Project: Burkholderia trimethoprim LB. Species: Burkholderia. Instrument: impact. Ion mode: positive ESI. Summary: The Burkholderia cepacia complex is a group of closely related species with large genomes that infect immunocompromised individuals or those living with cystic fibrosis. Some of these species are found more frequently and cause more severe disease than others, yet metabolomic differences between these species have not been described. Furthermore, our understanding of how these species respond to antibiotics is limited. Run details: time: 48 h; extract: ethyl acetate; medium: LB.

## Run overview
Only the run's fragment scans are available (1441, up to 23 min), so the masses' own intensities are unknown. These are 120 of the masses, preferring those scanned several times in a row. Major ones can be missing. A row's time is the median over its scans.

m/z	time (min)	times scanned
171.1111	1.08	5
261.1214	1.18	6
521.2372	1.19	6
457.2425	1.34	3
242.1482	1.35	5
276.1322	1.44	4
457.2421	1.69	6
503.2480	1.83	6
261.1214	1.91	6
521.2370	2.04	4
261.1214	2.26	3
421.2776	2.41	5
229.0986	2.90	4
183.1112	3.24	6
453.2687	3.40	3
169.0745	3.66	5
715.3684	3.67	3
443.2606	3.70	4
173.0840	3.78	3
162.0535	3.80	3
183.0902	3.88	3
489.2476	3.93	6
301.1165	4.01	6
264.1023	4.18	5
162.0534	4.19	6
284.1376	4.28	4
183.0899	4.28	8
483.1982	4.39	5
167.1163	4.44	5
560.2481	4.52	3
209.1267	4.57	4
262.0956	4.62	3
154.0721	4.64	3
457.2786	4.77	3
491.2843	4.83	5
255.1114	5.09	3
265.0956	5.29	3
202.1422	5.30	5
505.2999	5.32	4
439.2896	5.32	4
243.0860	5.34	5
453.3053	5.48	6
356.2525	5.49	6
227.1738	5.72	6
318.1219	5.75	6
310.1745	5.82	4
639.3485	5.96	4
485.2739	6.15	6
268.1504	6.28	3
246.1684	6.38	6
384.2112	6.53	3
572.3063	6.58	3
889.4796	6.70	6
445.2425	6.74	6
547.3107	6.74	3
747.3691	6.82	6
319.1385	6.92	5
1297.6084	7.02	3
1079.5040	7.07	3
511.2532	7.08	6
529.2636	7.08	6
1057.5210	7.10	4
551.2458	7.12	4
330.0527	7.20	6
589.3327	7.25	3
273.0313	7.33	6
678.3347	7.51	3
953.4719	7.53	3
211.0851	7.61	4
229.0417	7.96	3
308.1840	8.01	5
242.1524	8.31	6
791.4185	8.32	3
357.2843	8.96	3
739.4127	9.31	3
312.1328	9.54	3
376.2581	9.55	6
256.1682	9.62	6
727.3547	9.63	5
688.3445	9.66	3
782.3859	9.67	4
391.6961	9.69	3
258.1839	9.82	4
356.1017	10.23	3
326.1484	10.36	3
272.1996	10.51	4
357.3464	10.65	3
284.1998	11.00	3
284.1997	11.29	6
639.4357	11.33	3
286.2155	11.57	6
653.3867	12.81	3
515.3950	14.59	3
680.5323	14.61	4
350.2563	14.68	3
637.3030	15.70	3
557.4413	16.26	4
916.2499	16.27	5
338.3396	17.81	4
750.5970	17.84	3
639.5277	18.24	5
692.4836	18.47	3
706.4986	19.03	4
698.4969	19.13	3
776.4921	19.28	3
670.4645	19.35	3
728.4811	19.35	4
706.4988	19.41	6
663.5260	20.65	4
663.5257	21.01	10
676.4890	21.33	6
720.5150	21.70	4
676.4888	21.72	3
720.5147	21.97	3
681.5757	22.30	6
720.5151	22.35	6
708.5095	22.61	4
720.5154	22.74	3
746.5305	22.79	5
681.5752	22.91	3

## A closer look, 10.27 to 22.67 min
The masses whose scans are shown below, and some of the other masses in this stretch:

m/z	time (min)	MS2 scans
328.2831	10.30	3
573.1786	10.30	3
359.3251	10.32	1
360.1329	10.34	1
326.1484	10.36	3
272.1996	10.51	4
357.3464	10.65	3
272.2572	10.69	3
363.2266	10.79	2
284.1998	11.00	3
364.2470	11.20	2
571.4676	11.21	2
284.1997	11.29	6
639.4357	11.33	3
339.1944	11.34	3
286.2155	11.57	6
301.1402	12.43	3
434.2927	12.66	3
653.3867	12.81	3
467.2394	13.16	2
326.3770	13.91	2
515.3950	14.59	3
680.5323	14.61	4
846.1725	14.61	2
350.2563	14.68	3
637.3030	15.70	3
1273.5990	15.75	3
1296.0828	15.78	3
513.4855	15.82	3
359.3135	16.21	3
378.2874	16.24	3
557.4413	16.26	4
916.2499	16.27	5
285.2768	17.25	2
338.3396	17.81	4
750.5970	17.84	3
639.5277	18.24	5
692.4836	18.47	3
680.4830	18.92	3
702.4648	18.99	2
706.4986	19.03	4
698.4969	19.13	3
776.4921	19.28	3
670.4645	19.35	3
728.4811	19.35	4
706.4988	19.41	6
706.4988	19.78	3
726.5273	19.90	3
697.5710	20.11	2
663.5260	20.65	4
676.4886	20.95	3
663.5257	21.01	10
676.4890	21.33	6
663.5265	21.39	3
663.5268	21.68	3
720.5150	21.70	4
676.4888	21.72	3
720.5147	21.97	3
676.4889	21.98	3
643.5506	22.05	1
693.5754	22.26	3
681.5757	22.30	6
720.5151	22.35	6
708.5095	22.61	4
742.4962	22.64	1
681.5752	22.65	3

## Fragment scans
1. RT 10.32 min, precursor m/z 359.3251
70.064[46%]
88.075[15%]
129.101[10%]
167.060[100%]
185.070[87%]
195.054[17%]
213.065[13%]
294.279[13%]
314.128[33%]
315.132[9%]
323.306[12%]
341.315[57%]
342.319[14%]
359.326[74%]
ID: Neutral losses: H2O to 341.315. Small ions: 88.075 C4H10NO+, 70.064 C4H8N+. Often a marker: 70.064 (proline immonium); isomers are possible.

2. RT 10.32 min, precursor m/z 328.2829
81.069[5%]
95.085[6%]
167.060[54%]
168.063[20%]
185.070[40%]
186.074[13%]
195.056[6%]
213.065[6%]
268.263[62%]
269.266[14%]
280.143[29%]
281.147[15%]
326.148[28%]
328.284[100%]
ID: Tentative composition C19H38NO3+. A better scan would help confirm this. Much of the strong signal is not assigned to this ion.

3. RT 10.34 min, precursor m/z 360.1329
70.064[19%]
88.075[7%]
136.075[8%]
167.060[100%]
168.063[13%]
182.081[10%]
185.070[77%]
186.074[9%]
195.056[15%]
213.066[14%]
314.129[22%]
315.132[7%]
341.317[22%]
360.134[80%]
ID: Likely O=C(NC(Cc1ccccc1)C(=O)O)c1nccc2c1[nH]c1ccccc12 (C21H17N3O3, [M+H]+). (p = 0.71). Class: Carboxylic acids and derivatives.
Assigned peaks:
- 70.064 C4H8N+
- 136.075 C8H10NO+
- 167.060 C11H7N2+ from *c1nccc2c1[nH]c1ccccc12
- 182.081 C9H12NO3+ (loss of C12H6N2)
- 185.070 C11H9N2O+ (loss of C10H9NO2)
- 213.066 C12H9N2O2+ (loss of C9H9NO)
- 314.129 C20H16N3O+ (loss of CH2O2)
- 360.134 precursor
Structure candidates for C21H17N3O3 [M+H]+, most likely first:
- 0.71 O=C(NC(Cc1ccccc1)C(=O)O)c1nccc2c1[nH]c1ccccc12
- 0.06 O=C(NC(Cc1ccccc1)C(=O)O)c1cc2c(cn1)[nH]c1ccccc12
- 0.23 not listed

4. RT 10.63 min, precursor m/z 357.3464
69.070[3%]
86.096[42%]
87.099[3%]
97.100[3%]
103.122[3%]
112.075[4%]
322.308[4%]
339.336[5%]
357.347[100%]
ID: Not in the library, but it fragments like 3-hydroxylauroyl cadaverine (CCCCCCCCCC(O)CC(=O)NCCCCCN) offset by +56.0626 = +C4H8. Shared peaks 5, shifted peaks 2. Ion C21H45N2O2+, neutral C21H44N2O2. Probably C4H8 more (longer chain); the site is not known. The formula is firmer than the structure.
Assigned peaks:
- 69.070 C5H9+
- 86.096 C5H12N+
- 97.100 C7H13+
- 103.122 C5H15N2+
- 112.075 C6H10NO+
- 322.308 C21H40NO+ (loss of H2O + NH3)
- 339.336 C21H43N2O+ (loss of H2O)
- 357.347 precursor

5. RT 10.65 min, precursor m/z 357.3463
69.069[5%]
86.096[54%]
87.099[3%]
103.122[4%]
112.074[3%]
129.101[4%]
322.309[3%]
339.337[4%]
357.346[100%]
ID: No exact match. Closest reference: 3-hydroxydecanoyl cadaverine, CCCCCCCC(O)CC(=O)NCCCCCN ([M+H]+ 273.2537), shifted by +84.0939 (+C6H12). 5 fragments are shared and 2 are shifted. So [M+H]+ of C21H44N2O2. Probably C6H12 more (longer chain); the site is not known. Treat the relationship as a lead only.
Assigned peaks:
- 69.069 C5H9+
- 86.096 C5H12N+
- 103.122 C5H15N2+
- 112.074 C6H10NO+
- 129.101 C6H13N2O+
- 322.309 C21H40NO+ (loss of H2O + NH3)
- 339.337 C21H43N2O+ (loss of H2O)
- 357.346 precursor

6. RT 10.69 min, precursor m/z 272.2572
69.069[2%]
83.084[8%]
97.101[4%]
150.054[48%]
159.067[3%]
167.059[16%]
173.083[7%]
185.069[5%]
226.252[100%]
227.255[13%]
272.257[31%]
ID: Likely formula C16H33NO2 ([M+H]+, ion C16H34NO2+). (p = 0.98).
Assigned peaks:
- 83.084 C6H11+ (loss of C10H23NO2)
- 97.101 C7H13+ (loss of C9H21NO2)
- 226.252 C15H32N+ (loss of CH2O2)
- 272.257 precursor
Structure candidates for C16H33NO2 [M+H]+, most likely first:
- 0.50 2-aminohexadecanoic acid, CCCCCCCCCCCCCCC(N)C(=O)O
- 0.50 not listed

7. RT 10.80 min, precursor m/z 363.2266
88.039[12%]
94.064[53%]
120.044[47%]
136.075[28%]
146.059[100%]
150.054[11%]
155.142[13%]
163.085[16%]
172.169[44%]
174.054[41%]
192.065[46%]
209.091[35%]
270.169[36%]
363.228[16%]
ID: Likely 4-(2-aminophenyl)-2-(decanoylamino)-4-oxobutanoic acid, CCCCCCCCCC(=O)NC(CC(=O)c1ccccc1N)C(=O)O (C20H30N2O4, [M+H]+). (p = 0.77). Class: Organooxygen compounds.
Assigned peaks:
- 88.039 C3H6NO2+
- 94.064 C6H8N+ from *c1ccccc1N
- 120.044 C7H6NO+ from *C(=O)c1ccccc1N
- 136.075 C8H10NO+ from *CC(=O)c1ccccc1N
- 146.059 C9H8NO+
- 150.054 C8H8NO2+
- 155.142 C10H19O+ from *C(=O)CCCCCCCCC
- 163.085 C9H11N2O+
- 172.169 C10H22NO+ from *NC(=O)CCCCCCCCC
- 174.054 C10H8NO2+ (loss of C10H23NO2)
- 192.065 C10H10NO3+ from *C(CC(=O)c1ccccc1N)C(=O)O
- 209.091 C10H13N2O3+ from *NC(CC(=O)c1ccccc1N)C(=O)O
- 270.169 C14H24NO4+ from *C(=O)CC(NC(=O)CCCCCCCCC)C(=O)O
- 363.228 precursor
Structure candidates for C20H30N2O4 [M+H]+, most likely first:
- 0.77 4-(2-aminophenyl)-2-(decanoylamino)-4-oxobutanoic acid, CCCCCCCCCC(=O)NC(CC(=O)c1ccccc1N)C(=O)O
- 0.23 not listed

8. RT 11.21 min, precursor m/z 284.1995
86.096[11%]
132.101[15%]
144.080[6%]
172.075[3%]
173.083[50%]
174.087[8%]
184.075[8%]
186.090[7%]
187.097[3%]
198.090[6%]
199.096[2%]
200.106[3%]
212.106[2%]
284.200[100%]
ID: The ion is C19H26NO+. (p = 0.99). Class: Quinolines and derivatives. Possibly formed in the source.
Assigned peaks:
- 86.096 C5H12N+ (loss of C14H14O)
- 144.080 C10H10N+ (loss of C9H16O)
- 172.075 C11H10NO+ (loss of C8H16)
- 173.083 C11H11NO+•
- 184.075 C12H10NO+ (loss of C7H16)
- 186.090 C12H12NO+ (loss of C7H14)
- 198.090 C13H12NO+ (loss of C6H14)
- 200.106 C13H14NO+ (loss of C6H12)
- 212.106 C14H14NO+ (loss of C5H12)
- 284.200 precursor

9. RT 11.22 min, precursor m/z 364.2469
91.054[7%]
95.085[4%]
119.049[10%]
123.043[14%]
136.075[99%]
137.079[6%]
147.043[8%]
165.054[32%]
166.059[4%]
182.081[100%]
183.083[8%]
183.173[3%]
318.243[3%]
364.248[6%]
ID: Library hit: N-Dodecanoyl-L-Tyrosine; C21H33NO4; [M+H]+; C(C)CCCCCCCCCC(=O)NC(Cc1ccc(O)cc1)C(=O)O. Chain, branch and double-bond positions are not determined. Belongs to Organic acids and derivatives / Carboxylic acids and derivatives.
Assigned peaks:
- 91.054 C7H7+
- 95.085 C7H11+
- 119.049 C8H7O+
- 123.043 C7H7O2+
- 136.075 C8H10NO+
- 147.043 C9H7O2+
- 165.054 C9H9O3+ (loss of C12H25NO)
- 182.081 C9H12NO3+ (loss of C12H22O)
- 364.248 precursor

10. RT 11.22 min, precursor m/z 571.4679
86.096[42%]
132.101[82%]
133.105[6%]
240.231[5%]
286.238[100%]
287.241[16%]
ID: The ion is C32H63N2O6+. (p = 1.00). Class: Carboxylic acids and derivatives.
Assigned peaks:
- 86.096 C5H12N+
- 132.101 C6H14NO2+
- 240.231 C15H30NO+

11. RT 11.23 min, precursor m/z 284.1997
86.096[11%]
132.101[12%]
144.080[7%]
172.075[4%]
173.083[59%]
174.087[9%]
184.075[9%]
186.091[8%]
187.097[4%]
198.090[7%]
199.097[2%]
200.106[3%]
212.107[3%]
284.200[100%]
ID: The ion is C19H26NO+. (p = 1.00). Class: Quinolines and derivatives. Possibly formed in the source.
Assigned peaks:
- 86.096 C5H12N+ (loss of C14H14O)
- 144.080 C10H10N+ (loss of C9H16O)
- 172.075 C11H10NO+ (loss of C8H16)
- 173.083 C11H11NO+•
- 184.075 C12H10NO+ (loss of C7H16)
- 186.091 C12H12NO+ (loss of C7H14)
- 198.090 C13H12NO+ (loss of C6H14)
- 200.106 C13H14NO+ (loss of C6H12)
- 212.107 C14H14NO+ (loss of C5H12)
- 284.200 precursor

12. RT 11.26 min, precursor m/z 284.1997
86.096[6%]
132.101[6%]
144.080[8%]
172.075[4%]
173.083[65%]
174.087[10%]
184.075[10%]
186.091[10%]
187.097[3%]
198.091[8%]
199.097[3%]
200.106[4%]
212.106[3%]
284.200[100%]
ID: The ion is C19H26NO+. (p = 1.00). Class: Quinolines and derivatives. Possibly formed in the source.
Assigned peaks:
- 86.096 C5H12N+ (loss of C14H14O)
- 144.080 C10H10N+ (loss of C9H16O)
- 172.075 C11H10NO+ (loss of C8H16)
- 173.083 C11H11NO+•
- 184.075 C12H10NO+ (loss of C7H16)
- 186.091 C12H12NO+ (loss of C7H14)
- 198.091 C13H12NO+ (loss of C6H14)
- 200.106 C13H14NO+ (loss of C6H12)
- 212.106 C14H14NO+ (loss of C5H12)
- 284.200 precursor

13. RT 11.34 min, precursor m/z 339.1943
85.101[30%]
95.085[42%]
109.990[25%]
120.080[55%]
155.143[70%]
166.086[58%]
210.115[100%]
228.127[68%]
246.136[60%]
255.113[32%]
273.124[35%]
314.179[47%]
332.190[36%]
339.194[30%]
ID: Small ions: 120.080 C8H10N+, 95.085 C7H11+, 85.101 C6H13+. Often a marker: 120.080 (phenylalanine immonium); isomers are possible.

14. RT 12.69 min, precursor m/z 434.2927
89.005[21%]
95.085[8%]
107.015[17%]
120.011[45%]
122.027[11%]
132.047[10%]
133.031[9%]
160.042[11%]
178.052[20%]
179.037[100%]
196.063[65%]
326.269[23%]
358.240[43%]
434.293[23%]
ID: Tentatively CCCCCCCCCCCCCCCC(=O)NC(CSCC(O)CO)C(=O)O or a related isomer (C22H43NO5S, [M+H]+). (p = 0.60). Class: Carboxylic acids and derivatives.
Assigned peaks:
- 89.005 C3H5OS+
- 95.085 C7H11+
- 107.015 C3H7O2S+
- 120.011 C3H6NO2S+
- 122.027 C3H8NO2S+
- 132.047 C5H10NOS+
- 133.031 C5H9O2S+
- 160.042 C6H10NO2S+
- 178.052 C6H12NO3S+
- 179.037 C6H11O4S+
- 196.063 C6H14NO4S+
- 326.269 C19H36NO3+ (loss of C3H8O2S)
- 358.240 C19H36NO3S+ (loss of C3H8O2)
- 434.293 precursor

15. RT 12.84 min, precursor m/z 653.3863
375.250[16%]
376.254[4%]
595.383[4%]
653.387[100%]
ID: Tentative composition C32H59O13+. The selected precursor is its M+2 isotope peak.

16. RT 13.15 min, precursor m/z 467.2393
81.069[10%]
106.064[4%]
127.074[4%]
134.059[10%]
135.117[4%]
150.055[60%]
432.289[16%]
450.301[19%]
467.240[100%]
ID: Tentative composition C26H36NaO6+. This ion alone may not settle the call.

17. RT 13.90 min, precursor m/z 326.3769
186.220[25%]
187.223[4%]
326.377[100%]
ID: [M]+ of C22H48N: Didecyl-dimethylammonium, CCCCCCCCCC[N+](C)(C)CCCCCCCCCC, or an isomer much like it. (p = 0.96). Class: Organonitrogen compounds.
Assigned peaks:
- 186.220 C12H28N+ (loss of C10H20)
- 326.377 precursor

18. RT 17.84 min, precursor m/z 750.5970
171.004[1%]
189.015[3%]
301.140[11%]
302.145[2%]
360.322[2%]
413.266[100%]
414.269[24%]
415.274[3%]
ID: Ranked ion formulas (unconfirmed): C41H85NO8P+ 0.63. Top candidate: [M+H]+ of C41H84NO8P.

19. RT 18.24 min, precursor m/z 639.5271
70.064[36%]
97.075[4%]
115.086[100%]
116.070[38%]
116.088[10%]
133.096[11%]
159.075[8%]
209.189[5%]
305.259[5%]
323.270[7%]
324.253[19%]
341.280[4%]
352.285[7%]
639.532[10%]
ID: Likely formula C37H70N2O6 ([M+H]+, ion C37H71N2O6+). (p = 0.88). Class: Carboxylic acids and derivatives.
Assigned peaks:
- 70.064 C4H8N+
- 115.086 C5H11N2O+
- 116.070 C5H10NO2+
- 133.096 C5H13N2O2+
- 159.075 C6H11N2O3+
- 209.189 C14H25O+
- 352.285 C21H38NO3+
- 639.532 precursor

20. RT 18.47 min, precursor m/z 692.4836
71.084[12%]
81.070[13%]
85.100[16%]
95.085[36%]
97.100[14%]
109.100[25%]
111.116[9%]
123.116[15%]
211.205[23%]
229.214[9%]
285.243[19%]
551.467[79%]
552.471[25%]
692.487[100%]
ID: Tentatively CCCCCCCCCCCCCC(=O)NCCOP(=O)(O)OCC(COC(=O)CCCCCCCCCCCC)OC(=O)CCC or a related isomer (C36H70NO9P, [M+H]+). (p = 0.52). Class: Glycerophospholipids.
Assigned peaks:
- 71.084 C5H11+
- 81.070 C6H9+
- 85.100 C6H13+
- 95.085 C7H11+
- 97.100 C7H13+
- 109.100 C8H13+
- 111.116 C8H15+
- 123.116 C9H15+
- 211.205 C14H27O+
- 229.214 C14H29O2+
- 551.467 C34H63O5+ (loss of C2H8NO4P)
- 692.487 precursor

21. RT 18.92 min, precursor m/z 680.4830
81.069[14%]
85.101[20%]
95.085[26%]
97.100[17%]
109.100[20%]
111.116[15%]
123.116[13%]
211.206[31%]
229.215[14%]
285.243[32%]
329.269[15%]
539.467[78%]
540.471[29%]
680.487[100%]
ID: A weak lead: PE 30:0;O, C35H70NO9P, [M+H]+. (p = 0.94).
Assigned peaks:
- 81.069 C6H9+
- 85.101 C6H13+
- 95.085 C7H11+
- 97.100 C7H13+
- 109.100 C8H13+
- 111.116 C8H15+
- 123.116 C9H15+
- 211.206 C14H27O+
- 229.215 C14H29O2+
- 329.269 C22H35NO+•
- 539.467 C33H63O5+ (loss of C2H8NO4P)
- 680.487 precursor

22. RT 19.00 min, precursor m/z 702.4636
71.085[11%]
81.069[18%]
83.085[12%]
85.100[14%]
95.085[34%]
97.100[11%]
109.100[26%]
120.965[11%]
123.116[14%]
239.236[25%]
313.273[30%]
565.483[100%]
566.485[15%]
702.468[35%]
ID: Elutes with scan 21, and the two masses fit one molecule, C35H70NO9P, as [M+H]+ there and [M+Na]+ here. A weak lead: PE 30:0;O, C35H70NO9P, [M+Na]+. This ion alone may not settle the call. (p = 0.84).
Assigned peaks:
- 71.085 C5H11+
- 81.069 C6H9+
- 83.085 C6H11+
- 85.100 C6H13+
- 95.085 C7H11+
- 97.100 C7H13+
- 109.100 C8H13+
- 123.116 C9H15+
- 239.236 C16H31O+
- 313.273 C19H37O3+
- 702.468 precursor

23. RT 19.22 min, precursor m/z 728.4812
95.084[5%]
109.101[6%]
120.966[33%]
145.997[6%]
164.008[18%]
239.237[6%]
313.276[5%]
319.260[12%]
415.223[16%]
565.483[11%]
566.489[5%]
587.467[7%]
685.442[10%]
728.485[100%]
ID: Tentative composition C37H72NNaO9P+. (p = 0.59).
Assigned peaks:
- 95.084 C7H11+
- 109.101 C8H13+
- 145.997 C2H6NNaO3P+
- 164.008 C2H8NNaO4P+
- 239.237 C16H31O+
- 313.276 C22H35N+•
- 415.223 C21H36O6P+
- 565.483 C35H65O5+ (loss of C2H7NNaO4P)
- 685.442 C35H67NaO9P+ (loss of C2H5N)
- 728.485 precursor

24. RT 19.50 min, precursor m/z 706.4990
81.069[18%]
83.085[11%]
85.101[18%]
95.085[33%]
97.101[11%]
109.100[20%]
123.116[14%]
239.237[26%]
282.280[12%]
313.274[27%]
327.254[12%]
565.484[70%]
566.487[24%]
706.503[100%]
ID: Tentatively CCCCCCCCCCCCCCCC(=O)NCCOP(=O)(O)OCC(COC(=O)CCCCC)OC(=O)CCCCCCCCC or a related isomer (C37H72NO9P, [M+H]+). (p = 0.52). Class: Glycerophospholipids.
Assigned peaks:
- 81.069 C6H9+
- 83.085 C6H11+
- 85.101 C6H13+
- 95.085 C7H11+
- 97.101 C7H13+
- 109.100 C8H13+
- 123.116 C9H15+
- 239.237 C16H31O+
- 706.503 precursor

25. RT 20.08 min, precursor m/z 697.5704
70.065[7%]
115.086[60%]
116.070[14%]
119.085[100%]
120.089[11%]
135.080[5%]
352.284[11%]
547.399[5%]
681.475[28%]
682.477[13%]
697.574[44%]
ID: Ranked ion formulas (unconfirmed): C40H77N2O7+ 0.10. Small ions: 119.085 C9H11+, 116.070 C5H10NO2+, 115.086 C5H11N2O+, 70.065 C4H8N+.

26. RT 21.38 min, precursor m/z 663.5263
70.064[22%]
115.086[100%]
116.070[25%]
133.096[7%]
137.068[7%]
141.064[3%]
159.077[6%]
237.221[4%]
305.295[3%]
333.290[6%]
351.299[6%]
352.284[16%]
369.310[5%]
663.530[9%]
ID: Likely formula C37H72N2O6 ([M+Na]+, ion C37H72N2NaO6+). (p = 0.72). Class: Carboxylic acids and derivatives. This ion alone may not settle the call.
Assigned peaks:
- 70.064 C4H8N+
- 115.086 C5H11N2O+
- 116.070 C5H10NO2+
- 133.096 C5H13N2O2+
- 137.068 C5H10N2NaO+
- 159.077 C9H12NaO+
- 333.290 C21H37N2O+
- 663.530 precursor

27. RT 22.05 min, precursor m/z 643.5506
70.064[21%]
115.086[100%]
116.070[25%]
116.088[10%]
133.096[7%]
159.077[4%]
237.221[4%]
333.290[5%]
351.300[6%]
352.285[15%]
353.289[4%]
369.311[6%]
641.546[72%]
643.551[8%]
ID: Tentative composition C37H73N2O6+. The selected precursor is its M+2 isotope peak. (p = 0.65)

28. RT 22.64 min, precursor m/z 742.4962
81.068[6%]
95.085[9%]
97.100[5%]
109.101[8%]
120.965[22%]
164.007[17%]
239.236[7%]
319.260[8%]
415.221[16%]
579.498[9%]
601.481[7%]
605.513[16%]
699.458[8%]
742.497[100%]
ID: Tentative composition C38H74NNaO9P+. (p = 0.76). Class: Glycerophospholipids.
Assigned peaks:
- 95.085 C7H11+
- 97.100 C7H13+
- 109.101 C8H13+
- 164.007 C2H8NNaO4P+
- 239.236 C16H31O+
- 579.498 C36H67O5+ (loss of C2H7NNaO4P)
- 699.458 C36H69NaO9P+ (loss of C2H5N)
- 742.497 precursor

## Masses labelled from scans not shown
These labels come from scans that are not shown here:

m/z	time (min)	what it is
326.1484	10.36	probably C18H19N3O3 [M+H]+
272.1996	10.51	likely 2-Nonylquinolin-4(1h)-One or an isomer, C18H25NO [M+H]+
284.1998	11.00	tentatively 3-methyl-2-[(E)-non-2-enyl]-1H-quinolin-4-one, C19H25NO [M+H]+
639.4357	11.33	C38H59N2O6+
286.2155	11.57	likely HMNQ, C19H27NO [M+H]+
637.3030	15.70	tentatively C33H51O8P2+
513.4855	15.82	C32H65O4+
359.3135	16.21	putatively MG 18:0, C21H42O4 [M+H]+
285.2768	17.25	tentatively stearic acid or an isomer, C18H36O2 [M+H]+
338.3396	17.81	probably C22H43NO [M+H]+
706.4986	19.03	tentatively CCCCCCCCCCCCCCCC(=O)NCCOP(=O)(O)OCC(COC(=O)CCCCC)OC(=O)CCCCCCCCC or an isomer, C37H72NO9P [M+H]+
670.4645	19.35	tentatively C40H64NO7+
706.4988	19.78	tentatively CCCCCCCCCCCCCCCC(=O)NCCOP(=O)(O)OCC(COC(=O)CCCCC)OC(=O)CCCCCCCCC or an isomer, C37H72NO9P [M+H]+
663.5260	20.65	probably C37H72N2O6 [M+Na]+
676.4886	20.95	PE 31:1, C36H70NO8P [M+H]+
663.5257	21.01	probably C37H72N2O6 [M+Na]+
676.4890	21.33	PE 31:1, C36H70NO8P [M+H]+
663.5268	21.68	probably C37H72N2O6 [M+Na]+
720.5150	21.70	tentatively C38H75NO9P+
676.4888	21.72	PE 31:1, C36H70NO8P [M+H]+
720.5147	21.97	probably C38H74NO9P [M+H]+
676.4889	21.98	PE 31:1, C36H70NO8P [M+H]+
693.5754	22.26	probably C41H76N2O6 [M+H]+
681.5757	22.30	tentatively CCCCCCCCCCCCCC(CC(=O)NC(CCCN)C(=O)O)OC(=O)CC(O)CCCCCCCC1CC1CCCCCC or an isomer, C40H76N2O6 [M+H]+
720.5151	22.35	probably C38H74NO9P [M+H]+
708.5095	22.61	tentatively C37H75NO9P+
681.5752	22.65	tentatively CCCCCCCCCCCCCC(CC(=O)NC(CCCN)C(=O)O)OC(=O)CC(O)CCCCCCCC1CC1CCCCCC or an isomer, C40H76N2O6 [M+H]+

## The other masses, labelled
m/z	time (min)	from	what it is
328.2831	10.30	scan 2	tentatively C19H38NO3+ (the spectrum may be mixed)
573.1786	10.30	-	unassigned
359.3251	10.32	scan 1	unassigned
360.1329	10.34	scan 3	likely O=C(NC(Cc1ccccc1)C(=O)O)c1nccc2c1[nH]c1ccccc12, C21H17N3O3 [M+H]+
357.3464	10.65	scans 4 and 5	probably C21H44N2O2 [M+H]+
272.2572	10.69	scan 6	probably C16H33NO2 [M+H]+
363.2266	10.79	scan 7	likely 4-(2-aminophenyl)-2-(decanoylamino)-4-oxobutanoic acid, C20H30N2O4 [M+H]+
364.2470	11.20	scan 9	putatively N-Dodecanoyl-L-Tyrosine or an isomer, C21H33NO4 [M+H]+
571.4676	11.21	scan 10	C32H63N2O6+
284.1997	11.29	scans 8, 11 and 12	C19H26NO+
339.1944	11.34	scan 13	unassigned
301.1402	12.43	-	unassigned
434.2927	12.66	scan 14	tentatively CCCCCCCCCCCCCCCC(=O)NC(CSCC(O)CO)C(=O)O or an isomer, C22H43NO5S [M+H]+
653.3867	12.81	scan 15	perhaps an isotope peak of C32H59O13+
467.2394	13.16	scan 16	tentatively C26H36NaO6+
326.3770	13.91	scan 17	Didecyl-dimethylammonium or an isomer, C22H48N [M]+, usually a lab contaminant
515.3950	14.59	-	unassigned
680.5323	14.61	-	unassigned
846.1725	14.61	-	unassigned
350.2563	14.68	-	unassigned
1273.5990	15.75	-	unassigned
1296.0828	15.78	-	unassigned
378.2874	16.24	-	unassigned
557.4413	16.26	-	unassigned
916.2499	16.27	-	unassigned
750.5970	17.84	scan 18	unassigned
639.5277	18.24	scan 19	probably C37H70N2O6 [M+H]+
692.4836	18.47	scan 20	tentatively CCCCCCCCCCCCCC(=O)NCCOP(=O)(O)OCC(COC(=O)CCCCCCCCCCCC)OC(=O)CCC or an isomer, C36H70NO9P [M+H]+
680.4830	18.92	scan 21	tentatively PE 30:0;O, C35H70NO9P [M+H]+
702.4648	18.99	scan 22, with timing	probably [M+Na]+ of the molecule that gives 680.4830 (tentatively PE 30:0;O)
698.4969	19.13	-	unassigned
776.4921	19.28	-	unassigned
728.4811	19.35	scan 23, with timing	probably [M+Na]+ of the molecule that gives 706.4988 (C37H72NO9P)
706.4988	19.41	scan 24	tentatively CCCCCCCCCCCCCCCC(=O)NCCOP(=O)(O)OCC(COC(=O)CCCCC)OC(=O)CCCCCCCCC or an isomer, C37H72NO9P [M+H]+
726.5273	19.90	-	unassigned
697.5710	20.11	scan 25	unassigned
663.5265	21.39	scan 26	probably C37H72N2O6 [M+Na]+
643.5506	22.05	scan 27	perhaps an isotope peak of C37H73N2O6+
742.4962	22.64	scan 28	tentatively C38H74NNaO9P+

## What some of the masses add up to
- At 18.92 min, 2 masses probably come from one molecule, tentatively PE 30:0;O (C35H70NO9P): 680.4830 [M+H]+ and 702.4648 [M+Na]+.
- At 19.41 min, 2 masses probably come from one molecule, tentatively CCCCCCCCCCCCCCCC(=O)NCCOP(=O)(O)OCC(COC(=O)CCCCC)OC(=O)CCCCCCCCC or an isomer (C37H72NO9P): 706.4988 [M+H]+ and 728.4811 [M+Na]+.